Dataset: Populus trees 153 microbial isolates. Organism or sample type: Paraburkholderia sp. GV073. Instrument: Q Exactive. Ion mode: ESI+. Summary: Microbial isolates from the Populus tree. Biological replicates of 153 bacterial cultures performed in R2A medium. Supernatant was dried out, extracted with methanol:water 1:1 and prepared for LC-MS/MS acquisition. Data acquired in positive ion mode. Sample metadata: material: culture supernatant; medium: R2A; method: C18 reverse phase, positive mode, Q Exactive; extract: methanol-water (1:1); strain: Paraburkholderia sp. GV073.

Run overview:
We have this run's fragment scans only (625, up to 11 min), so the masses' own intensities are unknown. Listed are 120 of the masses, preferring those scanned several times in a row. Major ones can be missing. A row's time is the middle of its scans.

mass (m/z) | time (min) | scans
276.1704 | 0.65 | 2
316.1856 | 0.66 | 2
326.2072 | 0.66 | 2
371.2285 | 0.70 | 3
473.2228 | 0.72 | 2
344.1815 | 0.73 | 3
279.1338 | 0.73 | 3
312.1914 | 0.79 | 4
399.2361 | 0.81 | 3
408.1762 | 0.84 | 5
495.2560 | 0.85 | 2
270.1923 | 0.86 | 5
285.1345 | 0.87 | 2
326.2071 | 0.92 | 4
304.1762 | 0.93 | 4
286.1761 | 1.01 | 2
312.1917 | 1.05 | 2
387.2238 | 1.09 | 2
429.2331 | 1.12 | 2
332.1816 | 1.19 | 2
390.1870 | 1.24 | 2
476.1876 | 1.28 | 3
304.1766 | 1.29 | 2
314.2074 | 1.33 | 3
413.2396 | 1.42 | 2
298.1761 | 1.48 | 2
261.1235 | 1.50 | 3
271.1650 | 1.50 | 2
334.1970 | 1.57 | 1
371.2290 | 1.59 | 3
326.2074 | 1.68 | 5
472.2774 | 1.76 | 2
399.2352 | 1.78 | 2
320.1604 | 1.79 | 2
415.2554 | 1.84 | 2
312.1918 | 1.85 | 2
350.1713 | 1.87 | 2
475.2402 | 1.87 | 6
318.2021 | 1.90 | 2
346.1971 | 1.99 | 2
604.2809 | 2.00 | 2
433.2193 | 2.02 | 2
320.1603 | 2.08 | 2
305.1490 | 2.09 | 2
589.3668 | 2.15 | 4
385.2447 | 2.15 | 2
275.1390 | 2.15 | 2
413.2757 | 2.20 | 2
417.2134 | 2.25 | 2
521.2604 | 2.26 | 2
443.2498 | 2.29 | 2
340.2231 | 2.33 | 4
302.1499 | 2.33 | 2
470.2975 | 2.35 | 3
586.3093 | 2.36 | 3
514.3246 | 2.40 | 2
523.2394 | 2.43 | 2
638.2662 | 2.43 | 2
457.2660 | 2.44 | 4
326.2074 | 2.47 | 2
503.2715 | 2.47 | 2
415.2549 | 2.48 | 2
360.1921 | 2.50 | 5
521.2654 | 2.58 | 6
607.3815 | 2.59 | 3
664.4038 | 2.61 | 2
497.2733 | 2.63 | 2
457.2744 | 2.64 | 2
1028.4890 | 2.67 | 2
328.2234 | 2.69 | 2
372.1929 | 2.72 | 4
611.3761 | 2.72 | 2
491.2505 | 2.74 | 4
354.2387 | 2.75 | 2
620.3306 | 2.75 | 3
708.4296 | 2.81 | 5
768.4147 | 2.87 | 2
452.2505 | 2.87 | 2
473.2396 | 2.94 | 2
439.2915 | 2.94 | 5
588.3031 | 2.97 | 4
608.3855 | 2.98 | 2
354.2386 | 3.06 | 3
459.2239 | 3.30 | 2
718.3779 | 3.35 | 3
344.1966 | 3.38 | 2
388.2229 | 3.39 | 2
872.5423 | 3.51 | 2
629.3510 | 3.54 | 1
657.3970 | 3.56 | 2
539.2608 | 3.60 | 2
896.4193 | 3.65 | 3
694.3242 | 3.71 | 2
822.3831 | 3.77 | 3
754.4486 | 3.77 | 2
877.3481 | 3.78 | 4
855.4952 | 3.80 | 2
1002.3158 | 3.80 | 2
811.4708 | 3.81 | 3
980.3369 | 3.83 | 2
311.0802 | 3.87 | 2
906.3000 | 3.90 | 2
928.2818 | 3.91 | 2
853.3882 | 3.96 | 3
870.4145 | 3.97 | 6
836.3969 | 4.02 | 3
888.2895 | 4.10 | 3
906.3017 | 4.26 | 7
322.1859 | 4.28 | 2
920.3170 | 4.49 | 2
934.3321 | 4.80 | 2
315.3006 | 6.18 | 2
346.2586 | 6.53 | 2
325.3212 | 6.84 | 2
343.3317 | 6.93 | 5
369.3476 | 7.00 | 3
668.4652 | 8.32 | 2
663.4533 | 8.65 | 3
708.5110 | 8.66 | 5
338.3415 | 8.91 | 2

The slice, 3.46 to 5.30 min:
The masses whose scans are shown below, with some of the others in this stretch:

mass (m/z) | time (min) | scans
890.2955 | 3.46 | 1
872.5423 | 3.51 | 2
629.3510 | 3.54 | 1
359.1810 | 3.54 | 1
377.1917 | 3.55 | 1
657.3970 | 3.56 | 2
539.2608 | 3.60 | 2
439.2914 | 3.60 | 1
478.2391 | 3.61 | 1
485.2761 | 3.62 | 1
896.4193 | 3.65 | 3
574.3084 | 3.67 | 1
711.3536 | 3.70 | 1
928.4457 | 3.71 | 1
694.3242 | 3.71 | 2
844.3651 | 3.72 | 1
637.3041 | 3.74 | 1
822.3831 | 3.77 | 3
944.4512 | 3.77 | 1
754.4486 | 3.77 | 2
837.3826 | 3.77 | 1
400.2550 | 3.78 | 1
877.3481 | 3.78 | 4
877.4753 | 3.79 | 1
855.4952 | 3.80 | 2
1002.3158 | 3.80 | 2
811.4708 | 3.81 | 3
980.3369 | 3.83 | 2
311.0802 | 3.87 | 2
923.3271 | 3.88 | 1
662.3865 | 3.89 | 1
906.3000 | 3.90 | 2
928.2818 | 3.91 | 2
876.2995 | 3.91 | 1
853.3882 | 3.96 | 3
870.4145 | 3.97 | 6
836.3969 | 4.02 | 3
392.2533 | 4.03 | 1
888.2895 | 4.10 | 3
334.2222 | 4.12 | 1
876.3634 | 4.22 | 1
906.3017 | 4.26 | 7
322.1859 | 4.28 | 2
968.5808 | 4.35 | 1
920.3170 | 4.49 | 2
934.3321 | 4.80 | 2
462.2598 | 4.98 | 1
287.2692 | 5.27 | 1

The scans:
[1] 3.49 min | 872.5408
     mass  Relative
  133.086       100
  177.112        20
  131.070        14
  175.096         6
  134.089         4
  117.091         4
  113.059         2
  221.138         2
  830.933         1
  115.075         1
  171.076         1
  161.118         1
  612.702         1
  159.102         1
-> C38H82NO20+; most likely C38H78O20 as [M+NH4]+. No structure assigned. Estimated probability 0.89. Likely class: Organooxygen compounds.
Chance of each structure for C38H78O20 [M+NH4]+:
  OCCOCCOCCOCCOCCOCCOCCOCCOCCOCCOCCOCCOCCOCCOCCOCCOCCOCCOCCO (0.47)
  something else (0.53)
Fragment ions:
  117.091 C6H13O2+
  131.070 C6H11O3+
  133.086 C6H13O3+
  175.096 C8H15O4+
  177.112 C8H17O4+

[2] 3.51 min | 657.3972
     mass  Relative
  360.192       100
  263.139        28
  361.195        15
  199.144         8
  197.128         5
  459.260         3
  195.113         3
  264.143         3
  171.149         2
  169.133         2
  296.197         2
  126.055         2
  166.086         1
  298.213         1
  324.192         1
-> [M+H]+ of C34H52N6O7; probably CC(C)C(N)C(=O)NC(C(=O)NC(C(=O)N1CCCC1C(=O)N1CCCC1C(=O)NC(Cc1ccccc1)C(=O)O)C(C)C)C(C)C or a near isomer. Estimated probability 0.72. Likely class: Polypeptides.
Fragment ions:
  197.128 C10H17N2O2+
  199.144 C10H19N2O2+
  263.139 C14H19N2O3+
  360.192 C19H26N3O4+

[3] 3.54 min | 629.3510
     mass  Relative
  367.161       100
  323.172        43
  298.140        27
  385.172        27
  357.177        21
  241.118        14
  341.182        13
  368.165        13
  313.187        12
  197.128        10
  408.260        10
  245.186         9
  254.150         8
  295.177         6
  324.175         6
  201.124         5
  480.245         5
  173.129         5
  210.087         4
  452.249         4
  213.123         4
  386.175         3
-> Ion formula probably C28H49N6O10+. Estimated probability 0.65.
Fragment ions:
  173.129 C8H17N2O2+
  197.128 C10H17N2O2+
  201.124 C9H17N2O3+
  210.087 C9H12N3O3+
  241.118 C11H17N2O4+
  245.186 C12H25N2O3+
  254.150 C12H20N3O3+
  295.177 C14H23N4O3+
  298.140 C13H20N3O5+
  385.172 C16H25N4O7+
  452.249 C20H38NO10+
  480.245 C22H34N5O7+

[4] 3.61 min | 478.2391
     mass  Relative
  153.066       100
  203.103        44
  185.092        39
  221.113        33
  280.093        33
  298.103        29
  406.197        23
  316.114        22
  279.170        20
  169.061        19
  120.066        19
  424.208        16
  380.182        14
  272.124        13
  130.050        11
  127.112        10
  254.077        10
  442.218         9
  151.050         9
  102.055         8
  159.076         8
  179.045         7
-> C20H36N3O10+; most likely C20H35N3O10 as [M+H]+. No structure assigned. Estimated probability 0.96.
Fragment ions:
  102.055 C4H8NO2+
  120.066 C4H10NO3+
  127.112 C8H15O+
  130.050 C5H8NO3+
  151.050 C7H7N2O2+
  153.066 C7H9N2O2+
  159.076 C6H11N2O3+
  169.061 C7H9N2O3+
  179.045 C8H7N2O3+
  185.092 C8H13N2O3+
  203.103 C8H15N2O4+
  221.113 C8H17N2O5+
  254.077 C10H12N3O5+
  272.124 C11H18N3O5+
  279.170 C15H23N2O3+
  316.114 C12H18N3O7+
  380.182 C18H26N3O6+
  406.197 C20H28N3O6+
  424.208 C20H30N3O7+ (3 H2O lost)
  442.218 C20H32N3O8+ (2 H2O lost)

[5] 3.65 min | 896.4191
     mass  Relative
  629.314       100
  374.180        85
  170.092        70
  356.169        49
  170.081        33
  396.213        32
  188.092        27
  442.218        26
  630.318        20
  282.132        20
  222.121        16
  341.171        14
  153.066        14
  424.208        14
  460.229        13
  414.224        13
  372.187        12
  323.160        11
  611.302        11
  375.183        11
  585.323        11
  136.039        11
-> Low-mass fragments fit 170.092 C7H12N3O2+, 170.081 C8H12NO3+, 153.066 C7H9N2O2+.

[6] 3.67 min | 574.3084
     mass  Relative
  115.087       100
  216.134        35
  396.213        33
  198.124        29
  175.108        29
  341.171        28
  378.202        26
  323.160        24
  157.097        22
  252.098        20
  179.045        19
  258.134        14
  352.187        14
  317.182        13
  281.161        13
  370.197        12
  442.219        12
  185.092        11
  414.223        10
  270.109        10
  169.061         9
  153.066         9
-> C25H44N5O10+; most likely C25H43N5O10 as [M+H]+. No structure assigned. Estimated probability 0.87.
Fragment ions:
  115.087 C5H11N2O+
  153.066 C7H9N2O2+
  157.097 C7H13N2O2+
  169.061 C7H9N2O3+
  175.108 C7H15N2O3+
  179.045 C8H7N2O3+
  185.092 C8H13N2O3+
  198.124 C9H16N3O2+
  216.134 C9H18N3O3+
  252.098 C11H14N3O4+
  258.134 C12H20NO5+
  270.109 C11H16N3O5+
  281.161 C13H21N4O3+
  317.182 C13H25N4O5+
  323.160 C16H23N2O5+
  341.171 C16H25N2O6+
  352.187 C17H26N3O5+
  370.197 C17H28N3O6+
  378.202 C19H28N3O5+
  396.213 C19H30N3O6+
  414.223 C19H32N3O7+
  442.219 C20H32N3O8+

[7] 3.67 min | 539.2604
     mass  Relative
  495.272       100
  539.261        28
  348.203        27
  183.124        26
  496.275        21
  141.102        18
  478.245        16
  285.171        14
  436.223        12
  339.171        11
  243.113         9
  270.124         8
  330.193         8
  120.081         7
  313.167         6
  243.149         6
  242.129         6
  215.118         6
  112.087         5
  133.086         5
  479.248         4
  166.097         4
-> C27H35N6O6+; most likely C27H34N6O6 as [M+H]+. No structure assigned. Estimated probability 0.95. Likely class: Carboxylic acids and derivatives.
Fragment ions:
  112.087 C5H10N3+
  120.081 C8H10N+
  141.102 C7H13N2O+
  166.097 C8H12N3O+
  183.124 C8H15N4O+
  215.118 C13H15N2O+
  242.129 C14H16N3O+
  243.113 C14H15N2O2+
  243.149 C15H19N2O+
  270.124 C15H16N3O2+
  313.167 C17H21N4O2+
  330.193 C17H24N5O2+
  339.171 C20H23N2O3+
  348.203 C17H26N5O3+
  436.223 C25H30N3O4+
  478.245 C26H32N5O4+ (CH3NO2 lost)
  495.272 C26H35N6O4+ (CO2 lost)
  539.261 C27H35N6O6+ precursor

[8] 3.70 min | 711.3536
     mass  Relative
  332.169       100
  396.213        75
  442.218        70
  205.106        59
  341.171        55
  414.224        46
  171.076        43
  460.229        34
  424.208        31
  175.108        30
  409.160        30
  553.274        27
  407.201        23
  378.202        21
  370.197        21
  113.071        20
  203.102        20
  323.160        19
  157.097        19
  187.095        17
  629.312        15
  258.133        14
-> Low-mass fragments fit 171.076 C7H11N2O3+, 157.097 C7H13N2O2+, 113.071 C5H9N2O+.

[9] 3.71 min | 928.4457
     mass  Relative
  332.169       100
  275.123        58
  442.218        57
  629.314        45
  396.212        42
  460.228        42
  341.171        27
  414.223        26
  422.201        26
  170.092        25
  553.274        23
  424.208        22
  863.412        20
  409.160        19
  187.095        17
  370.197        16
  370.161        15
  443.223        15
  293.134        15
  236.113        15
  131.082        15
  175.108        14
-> Low-mass fragments fit 170.092 C7H12N3O2+, 131.082 C5H11N2O2+.

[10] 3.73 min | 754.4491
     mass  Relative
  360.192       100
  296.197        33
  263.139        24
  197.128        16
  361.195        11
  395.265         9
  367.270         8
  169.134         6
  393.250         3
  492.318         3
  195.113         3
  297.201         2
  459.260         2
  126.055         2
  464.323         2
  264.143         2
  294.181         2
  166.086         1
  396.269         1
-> C39H60N7O8+; most likely C39H59N7O8 as [M+H]+. No structure assigned. Estimated probability 0.88.
Chance of each structure for C39H59N7O8 [M+H]+:
  CC(C)C(N)C(=O)N1CCCC1C(=O)NC(C(=O)NC(C(=O)N1CCCC1C(=O)N1CCCC1C(=O)NC(Cc1ccccc1)C(=O)O)C(C)C)C(C)C (in silico) (0.12)
  something else (0.88)
Fragment ions:
  169.134 C9H17N2O+
  197.128 C10H17N2O2+
  263.139 C14H19N2O3+
  296.197 C15H26N3O3+
  360.192 C19H26N3O4+

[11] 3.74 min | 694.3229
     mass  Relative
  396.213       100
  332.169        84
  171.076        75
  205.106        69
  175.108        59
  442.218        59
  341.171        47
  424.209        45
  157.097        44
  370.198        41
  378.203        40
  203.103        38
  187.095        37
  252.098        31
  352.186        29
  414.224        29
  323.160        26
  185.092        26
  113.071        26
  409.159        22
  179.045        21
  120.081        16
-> Low-mass fragments fit 171.076 C7H11N2O3+, 157.097 C7H13N2O2+, 120.081 C8H10N+, 113.071 C5H9N2O+. Commonly read as 120.081 (phenylalanine immonium), though other structures fit.

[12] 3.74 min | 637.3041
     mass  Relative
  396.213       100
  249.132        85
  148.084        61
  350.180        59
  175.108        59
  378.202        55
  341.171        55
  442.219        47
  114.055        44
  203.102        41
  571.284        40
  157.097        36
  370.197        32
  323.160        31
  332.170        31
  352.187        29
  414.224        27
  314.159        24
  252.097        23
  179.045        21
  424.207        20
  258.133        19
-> Low-mass fragments fit 157.097 C7H13N2O2+, 114.055 C5H8NO2+.

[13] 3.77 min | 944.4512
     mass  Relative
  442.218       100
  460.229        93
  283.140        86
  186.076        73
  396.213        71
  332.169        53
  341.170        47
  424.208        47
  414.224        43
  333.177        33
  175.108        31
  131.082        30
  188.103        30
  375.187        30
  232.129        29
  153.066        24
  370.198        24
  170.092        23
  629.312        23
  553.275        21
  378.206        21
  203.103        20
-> Low-mass fragments fit 170.092 C7H12N3O2+, 153.066 C7H9N2O2+, 131.082 C5H11N2O2+.

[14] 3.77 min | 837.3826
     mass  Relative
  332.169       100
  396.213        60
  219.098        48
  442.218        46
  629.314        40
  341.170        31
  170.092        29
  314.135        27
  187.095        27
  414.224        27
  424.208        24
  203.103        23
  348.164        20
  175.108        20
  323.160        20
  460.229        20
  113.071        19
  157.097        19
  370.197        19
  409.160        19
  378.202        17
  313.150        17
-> Low-mass fragments fit 170.092 C7H12N3O2+, 157.097 C7H13N2O2+, 113.071 C5H9N2O+.

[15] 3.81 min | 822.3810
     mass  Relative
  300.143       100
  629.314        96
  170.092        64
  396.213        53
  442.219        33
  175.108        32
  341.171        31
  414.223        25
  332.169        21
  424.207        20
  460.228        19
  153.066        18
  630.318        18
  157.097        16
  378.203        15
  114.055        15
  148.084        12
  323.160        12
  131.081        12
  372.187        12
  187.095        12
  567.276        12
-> Low-mass fragments fit 170.092 C7H12N3O2+, 157.097 C7H13N2O2+, 153.066 C7H9N2O2+, 131.081 C5H11N2O2+, 114.055 C5H8NO2+.

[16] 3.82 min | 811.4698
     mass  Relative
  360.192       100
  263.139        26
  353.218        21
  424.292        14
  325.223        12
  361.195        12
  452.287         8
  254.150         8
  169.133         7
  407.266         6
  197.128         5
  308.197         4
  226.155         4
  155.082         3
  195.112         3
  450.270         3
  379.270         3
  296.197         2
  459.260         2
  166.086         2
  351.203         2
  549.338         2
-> Ion formula probably C41H63N8O9+. Estimated probability 0.76.
Fragment ions:
  169.133 C9H17N2O+
  197.128 C10H17N2O2+
  254.150 C12H20N3O3+
  263.139 C14H19N2O3+
  308.197 C16H26N3O3+
  360.192 C19H26N3O4+

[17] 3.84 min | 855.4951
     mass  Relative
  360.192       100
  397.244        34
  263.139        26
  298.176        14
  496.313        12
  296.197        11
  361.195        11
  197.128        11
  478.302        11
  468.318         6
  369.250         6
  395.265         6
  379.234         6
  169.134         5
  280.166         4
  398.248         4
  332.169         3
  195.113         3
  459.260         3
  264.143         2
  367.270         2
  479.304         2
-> [M+H]+ of C43H66N8O10; a weak lead is CC(C)C(NC(=O)C(NC(=O)C1CCCN1C(=O)C(N)C(C)O)C(C)C)C(=O)NC(C(=O)N1CCCC1C(=O)N1CCCC1C(=O)NC(Cc1ccccc1)C(=O)O)C(C)C or something close to it. Estimated probability 0.62. Likely class: Polypeptides.
Fragment ions:
  169.134 C9H17N2O+
  197.128 C10H17N2O2+
  263.139 C14H19N2O3+
  296.197 C15H26N3O3+
  298.176 C14H24N3O4+
  360.192 C19H26N3O4+

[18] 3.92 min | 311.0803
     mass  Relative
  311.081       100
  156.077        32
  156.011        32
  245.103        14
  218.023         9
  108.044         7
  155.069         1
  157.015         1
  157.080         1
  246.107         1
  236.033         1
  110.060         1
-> Level 2: Sulfadimethoxine | C12H14N4O4S | [M+H]+ | c1cc(N)ccc1S(=O)(=O)Nc1cc(OC)nc(OC)n1.
Fragment ions:
  108.044 C6H6NO+
  156.011 C6H6NO2S+
  156.077 C6H10N3O2+
  218.023 C6H8N3O4S+ (C6H7N lost)
  245.103 C12H13N4O2+ (H2O2S lost)
  311.081 C12H15N4O4S+ precursor

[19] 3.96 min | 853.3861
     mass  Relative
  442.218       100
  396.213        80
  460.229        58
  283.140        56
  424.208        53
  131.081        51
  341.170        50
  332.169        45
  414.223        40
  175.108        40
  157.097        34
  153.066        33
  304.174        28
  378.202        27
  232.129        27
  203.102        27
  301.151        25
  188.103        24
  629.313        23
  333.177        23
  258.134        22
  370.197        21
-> Ion formula probably C32H57N10O17+. Estimated probability 0.67.
Chance of each structure for C32H56N10O17 [M+H]+:
  Gramibactin B, CCCCCCCC(=O)NC(C(=O)NC(C(=O)NC(C(=O)NC(CCC[N+]([O-])=NO)C(=O)NCC(=O)NC(CCC[N+]([O-])=NO)C(=O)O)C(C)O)C(C)O)C(O)C(=O)O (0.16)
  something else (0.84)
Fragment ions:
  131.081 C5H11N2O2+
  153.066 C7H9N2O2+
  157.097 C7H13N2O2+
  175.108 C7H15N2O3+
  188.103 C7H14N3O3+
  203.102 C8H15N2O4+
  232.129 C9H18N3O4+
  258.134 C12H20NO5+
  301.151 C12H21N4O5+
  304.174 C10H22N7O4+
  333.177 C13H25N4O6+
  341.170 C16H25N2O6+
  370.197 C17H28N3O6+
  378.202 C19H28N3O5+
  396.213 C19H30N3O6+

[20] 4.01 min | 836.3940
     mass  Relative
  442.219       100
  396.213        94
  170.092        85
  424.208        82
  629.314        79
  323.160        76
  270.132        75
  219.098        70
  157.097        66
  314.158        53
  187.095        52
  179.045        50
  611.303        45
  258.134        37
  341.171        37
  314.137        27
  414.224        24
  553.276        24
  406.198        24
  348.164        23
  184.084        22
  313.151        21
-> Low-mass fragments fit 170.092 C7H12N3O2+, 157.097 C7H13N2O2+.

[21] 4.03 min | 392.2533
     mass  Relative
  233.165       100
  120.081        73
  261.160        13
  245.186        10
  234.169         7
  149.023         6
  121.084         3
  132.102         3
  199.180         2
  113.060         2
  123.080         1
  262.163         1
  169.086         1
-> [M+H]+ of C21H33N3O4; a weak lead is Phe-Leu-Leu, CC(C)CC(NC(=O)C(CC(C)C)NC(=O)C(N)Cc1ccccc1)C(=O)O or something close to it. Estimated probability 0.53. Likely class: Polypeptides.
Chance of each structure for C21H33N3O4 [M+H]+:
  Phe-Leu-Leu, CC(C)CC(NC(=O)C(CC(C)C)NC(=O)C(N)Cc1ccccc1)C(=O)O (0.34)
  Phe-Leu-Ile, CCC(C)C(NC(=O)C(CC(C)C)NC(=O)C(N)Cc1ccccc1)C(=O)O (0.14)
  Phe-Ile-Leu, CCC(C)C(NC(=O)C(N)Cc1ccccc1)C(=O)NC(CC(C)C)C(=O)O (0.08)
  Phe-Ile-Ile, CCC(C)C(NC(=O)C(NC(=O)C(N)Cc1ccccc1)C(C)CC)C(=O)O (0.05)
  something else (0.39)
Fragment ions:
  120.081 C8H10N+
  149.023 C8H5O3+
  233.165 C14H21N2O+
  245.186 C12H25N2O3+
  261.160 C15H21N2O2+

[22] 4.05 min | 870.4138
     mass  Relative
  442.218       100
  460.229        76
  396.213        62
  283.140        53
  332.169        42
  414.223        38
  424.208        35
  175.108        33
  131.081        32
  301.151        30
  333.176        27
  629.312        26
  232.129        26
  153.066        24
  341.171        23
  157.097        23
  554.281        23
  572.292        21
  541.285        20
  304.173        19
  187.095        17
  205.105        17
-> Low-mass fragments fit 157.097 C7H13N2O2+, 153.066 C7H9N2O2+, 131.081 C5H11N2O2+.

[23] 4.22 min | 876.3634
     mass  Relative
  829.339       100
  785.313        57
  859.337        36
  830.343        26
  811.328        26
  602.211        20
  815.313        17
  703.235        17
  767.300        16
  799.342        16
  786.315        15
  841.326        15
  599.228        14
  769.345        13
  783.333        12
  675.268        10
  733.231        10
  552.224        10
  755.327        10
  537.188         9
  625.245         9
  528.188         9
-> Precursor loses NH3 to 859.337, H2O + NH3 to 841.326.

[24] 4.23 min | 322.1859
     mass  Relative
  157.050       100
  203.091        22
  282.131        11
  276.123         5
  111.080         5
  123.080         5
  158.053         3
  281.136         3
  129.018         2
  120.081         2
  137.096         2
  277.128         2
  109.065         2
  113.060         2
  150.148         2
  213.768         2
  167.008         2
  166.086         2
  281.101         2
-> C14H28NO7+; most likely C14H24O7 as [M+NH4]+. No structure assigned. Estimated probability 0.87.
Fragment ions:
  111.080 C7H11O+
  123.080 C8H11O+
  157.050 C7H9O4+
  203.091 C9H15O5+

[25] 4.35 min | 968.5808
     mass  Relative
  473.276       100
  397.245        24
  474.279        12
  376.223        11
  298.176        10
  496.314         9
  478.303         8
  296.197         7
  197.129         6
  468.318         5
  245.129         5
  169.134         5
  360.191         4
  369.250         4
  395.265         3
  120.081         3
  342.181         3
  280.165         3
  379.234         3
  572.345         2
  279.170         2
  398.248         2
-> [M+H]+ of C49H77N9O11; a weak lead is CC(C)CC(NC(=O)C(Cc1ccccc1)NC(=O)C1CCCN1C(=O)C1CCCN1C(=O)C(NC(=O)C(NC(=O)C(NC(=O)C1CCCN1C(=O)C(N)C(C)O)C(C)C)C(C)C)C(C)C)C(=O)O or something close to it. Estimated probability 0.50. Likely class: Polypeptides.
Chance of each structure for C49H77N9O11 [M+H]+:
  CC(C)CC(NC(=O)C(Cc1ccccc1)NC(=O)C1CCCN1C(=O)C1CCCN1C(=O)C(NC(=O)C(NC(=O)C(NC(=O)C1CCCN1C(=O)C(N)C(C)O)C(C)C)C(C)C)C(C)C)C(=O)O (0.38)
  something else (0.62)
Fragment ions:
  169.134 C9H17N2O+
  197.129 C10H17N2O2+
  245.129 C14H17N2O2+
  296.197 C15H26N3O3+
  298.176 C14H24N3O4+
  360.191 C19H26N3O4+
  376.223 C20H30N3O4+

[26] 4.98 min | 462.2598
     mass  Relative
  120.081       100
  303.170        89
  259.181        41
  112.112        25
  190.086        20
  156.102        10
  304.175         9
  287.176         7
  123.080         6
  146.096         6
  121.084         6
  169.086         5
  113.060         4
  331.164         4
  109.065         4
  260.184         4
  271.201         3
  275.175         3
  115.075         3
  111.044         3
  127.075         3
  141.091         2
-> C24H36N3O6+; most likely C24H35N3O6 as [M+H]+. No structure assigned. Estimated probability 0.87. Likely class: Carboxylic acids and derivatives.
Fragment ions:
  112.112 C7H14N+
  113.060 C6H9O2+
  120.081 C8H10N+
  123.080 C8H11O+
  146.096 C10H12N+
  156.102 C8H14NO2+
  169.086 C9H13O3+
  190.086 C11H12NO2+
  259.181 C16H23N2O+
  287.176 C17H23N2O2+
  303.170 C17H23N2O3+
  331.164 C18H23N2O4+

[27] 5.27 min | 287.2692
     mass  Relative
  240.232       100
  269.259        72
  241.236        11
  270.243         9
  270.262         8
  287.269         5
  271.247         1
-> C16H35N2O2+; most likely C16H34N2O2 as [M+H]+. No structure assigned. Estimated probability 0.97.
Fragment ions:
  240.232 C15H30NO+ (CH5NO lost)
  269.259 C16H33N2O+ (H2O lost)
  270.243 C16H32NO2+ (NH3 lost)
  287.269 C16H35N2O2+ precursor

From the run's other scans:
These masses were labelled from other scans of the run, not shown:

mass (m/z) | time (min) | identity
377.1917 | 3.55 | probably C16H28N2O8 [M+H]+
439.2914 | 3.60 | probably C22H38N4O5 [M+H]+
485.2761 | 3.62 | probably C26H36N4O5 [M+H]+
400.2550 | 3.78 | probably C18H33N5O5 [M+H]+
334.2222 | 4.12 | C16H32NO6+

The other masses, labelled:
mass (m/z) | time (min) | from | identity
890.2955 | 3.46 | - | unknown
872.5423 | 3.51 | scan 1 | probably C38H78O20 [M+NH4]+
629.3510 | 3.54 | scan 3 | tentatively C28H49N6O10+
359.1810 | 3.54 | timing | probably [M+H-H2O]+ of the molecule that gives 377.1917 (C16H28N2O8)
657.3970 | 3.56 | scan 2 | likely CC(C)C(N)C(=O)NC(C(=O)NC(C(=O)N1CCCC1C(=O)N1CCCC1C(=O)NC(Cc1ccccc1)C(=O)O)C(C)C)C(C)C or an isomer, C34H52N6O7 [M+H]+
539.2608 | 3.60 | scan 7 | probably C27H34N6O6 [M+H]+
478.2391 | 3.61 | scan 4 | probably C20H35N3O10 [M+H]+
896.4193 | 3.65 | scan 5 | unknown
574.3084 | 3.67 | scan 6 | probably C25H43N5O10 [M+H]+
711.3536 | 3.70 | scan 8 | unknown
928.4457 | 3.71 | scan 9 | unknown
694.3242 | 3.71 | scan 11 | unknown
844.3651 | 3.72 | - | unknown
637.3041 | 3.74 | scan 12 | unknown
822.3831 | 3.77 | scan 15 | unknown
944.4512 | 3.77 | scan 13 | unknown
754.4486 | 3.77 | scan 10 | probably C39H59N7O8 [M+H]+
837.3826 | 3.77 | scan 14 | unknown
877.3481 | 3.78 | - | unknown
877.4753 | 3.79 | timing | probably [M+Na]+ of the molecule that gives 855.4952 (C43H66N8O10)
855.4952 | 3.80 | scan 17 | tentatively CC(C)C(NC(=O)C(NC(=O)C1CCCN1C(=O)C(N)C(C)O)C(C)C)C(=O)NC(C(=O)N1CCCC1C(=O)N1CCCC1C(=O)NC(Cc1ccccc1)C(=O)O)C(C)C or an isomer, C43H66N8O10 [M+H]+
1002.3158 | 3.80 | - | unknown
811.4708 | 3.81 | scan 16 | tentatively C41H63N8O9+
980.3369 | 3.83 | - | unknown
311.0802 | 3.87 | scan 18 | putatively Sulfadimethoxine, C12H14N4O4S [M+H]+, often an added standard
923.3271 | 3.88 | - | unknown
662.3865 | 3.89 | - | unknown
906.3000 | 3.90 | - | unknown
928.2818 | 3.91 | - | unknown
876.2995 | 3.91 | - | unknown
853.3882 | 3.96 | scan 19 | tentatively C32H57N10O17+
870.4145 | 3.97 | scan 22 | unknown
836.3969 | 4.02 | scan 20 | unknown
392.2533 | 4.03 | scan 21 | tentatively Phe-Leu-Leu or an isomer, C21H33N3O4 [M+H]+
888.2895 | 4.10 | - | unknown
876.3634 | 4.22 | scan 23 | unknown
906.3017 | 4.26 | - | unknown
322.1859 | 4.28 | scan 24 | probably C14H24O7 [M+NH4]+
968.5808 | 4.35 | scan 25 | tentatively CC(C)CC(NC(=O)C(Cc1ccccc1)NC(=O)C1CCCN1C(=O)C1CCCN1C(=O)C(NC(=O)C(NC(=O)C(NC(=O)C1CCCN1C(=O)C(N)C(C)O)C(C)C)C(C)C)C(C)C)C(=O)O or an isomer, C49H77N9O11 [M+H]+
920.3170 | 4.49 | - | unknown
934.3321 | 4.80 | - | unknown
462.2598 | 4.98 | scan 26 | probably C24H35N3O6 [M+H]+
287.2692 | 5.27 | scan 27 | probably C16H34N2O2 [M+H]+

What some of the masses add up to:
- At 3.55 min, 2 masses probably come from one molecule, C16H28N2O8: 377.1917 [M+H]+ and 359.1810 [M+H-H2O]+.
- At 3.80 min, 2 masses probably come from one molecule, tentatively CC(C)C(NC(=O)C(NC(=O)C1CCCN1C(=O)C(N)C(C)O)C(C)C)C(=O)NC(C(=O)N1CCCC1C(=O)N1CCCC1C(=O)NC(Cc1ccccc1)C(=O)O)C(C)C or an isomer (C43H66N8O10): 855.4952 [M+H]+ and 877.4753 [M+Na]+.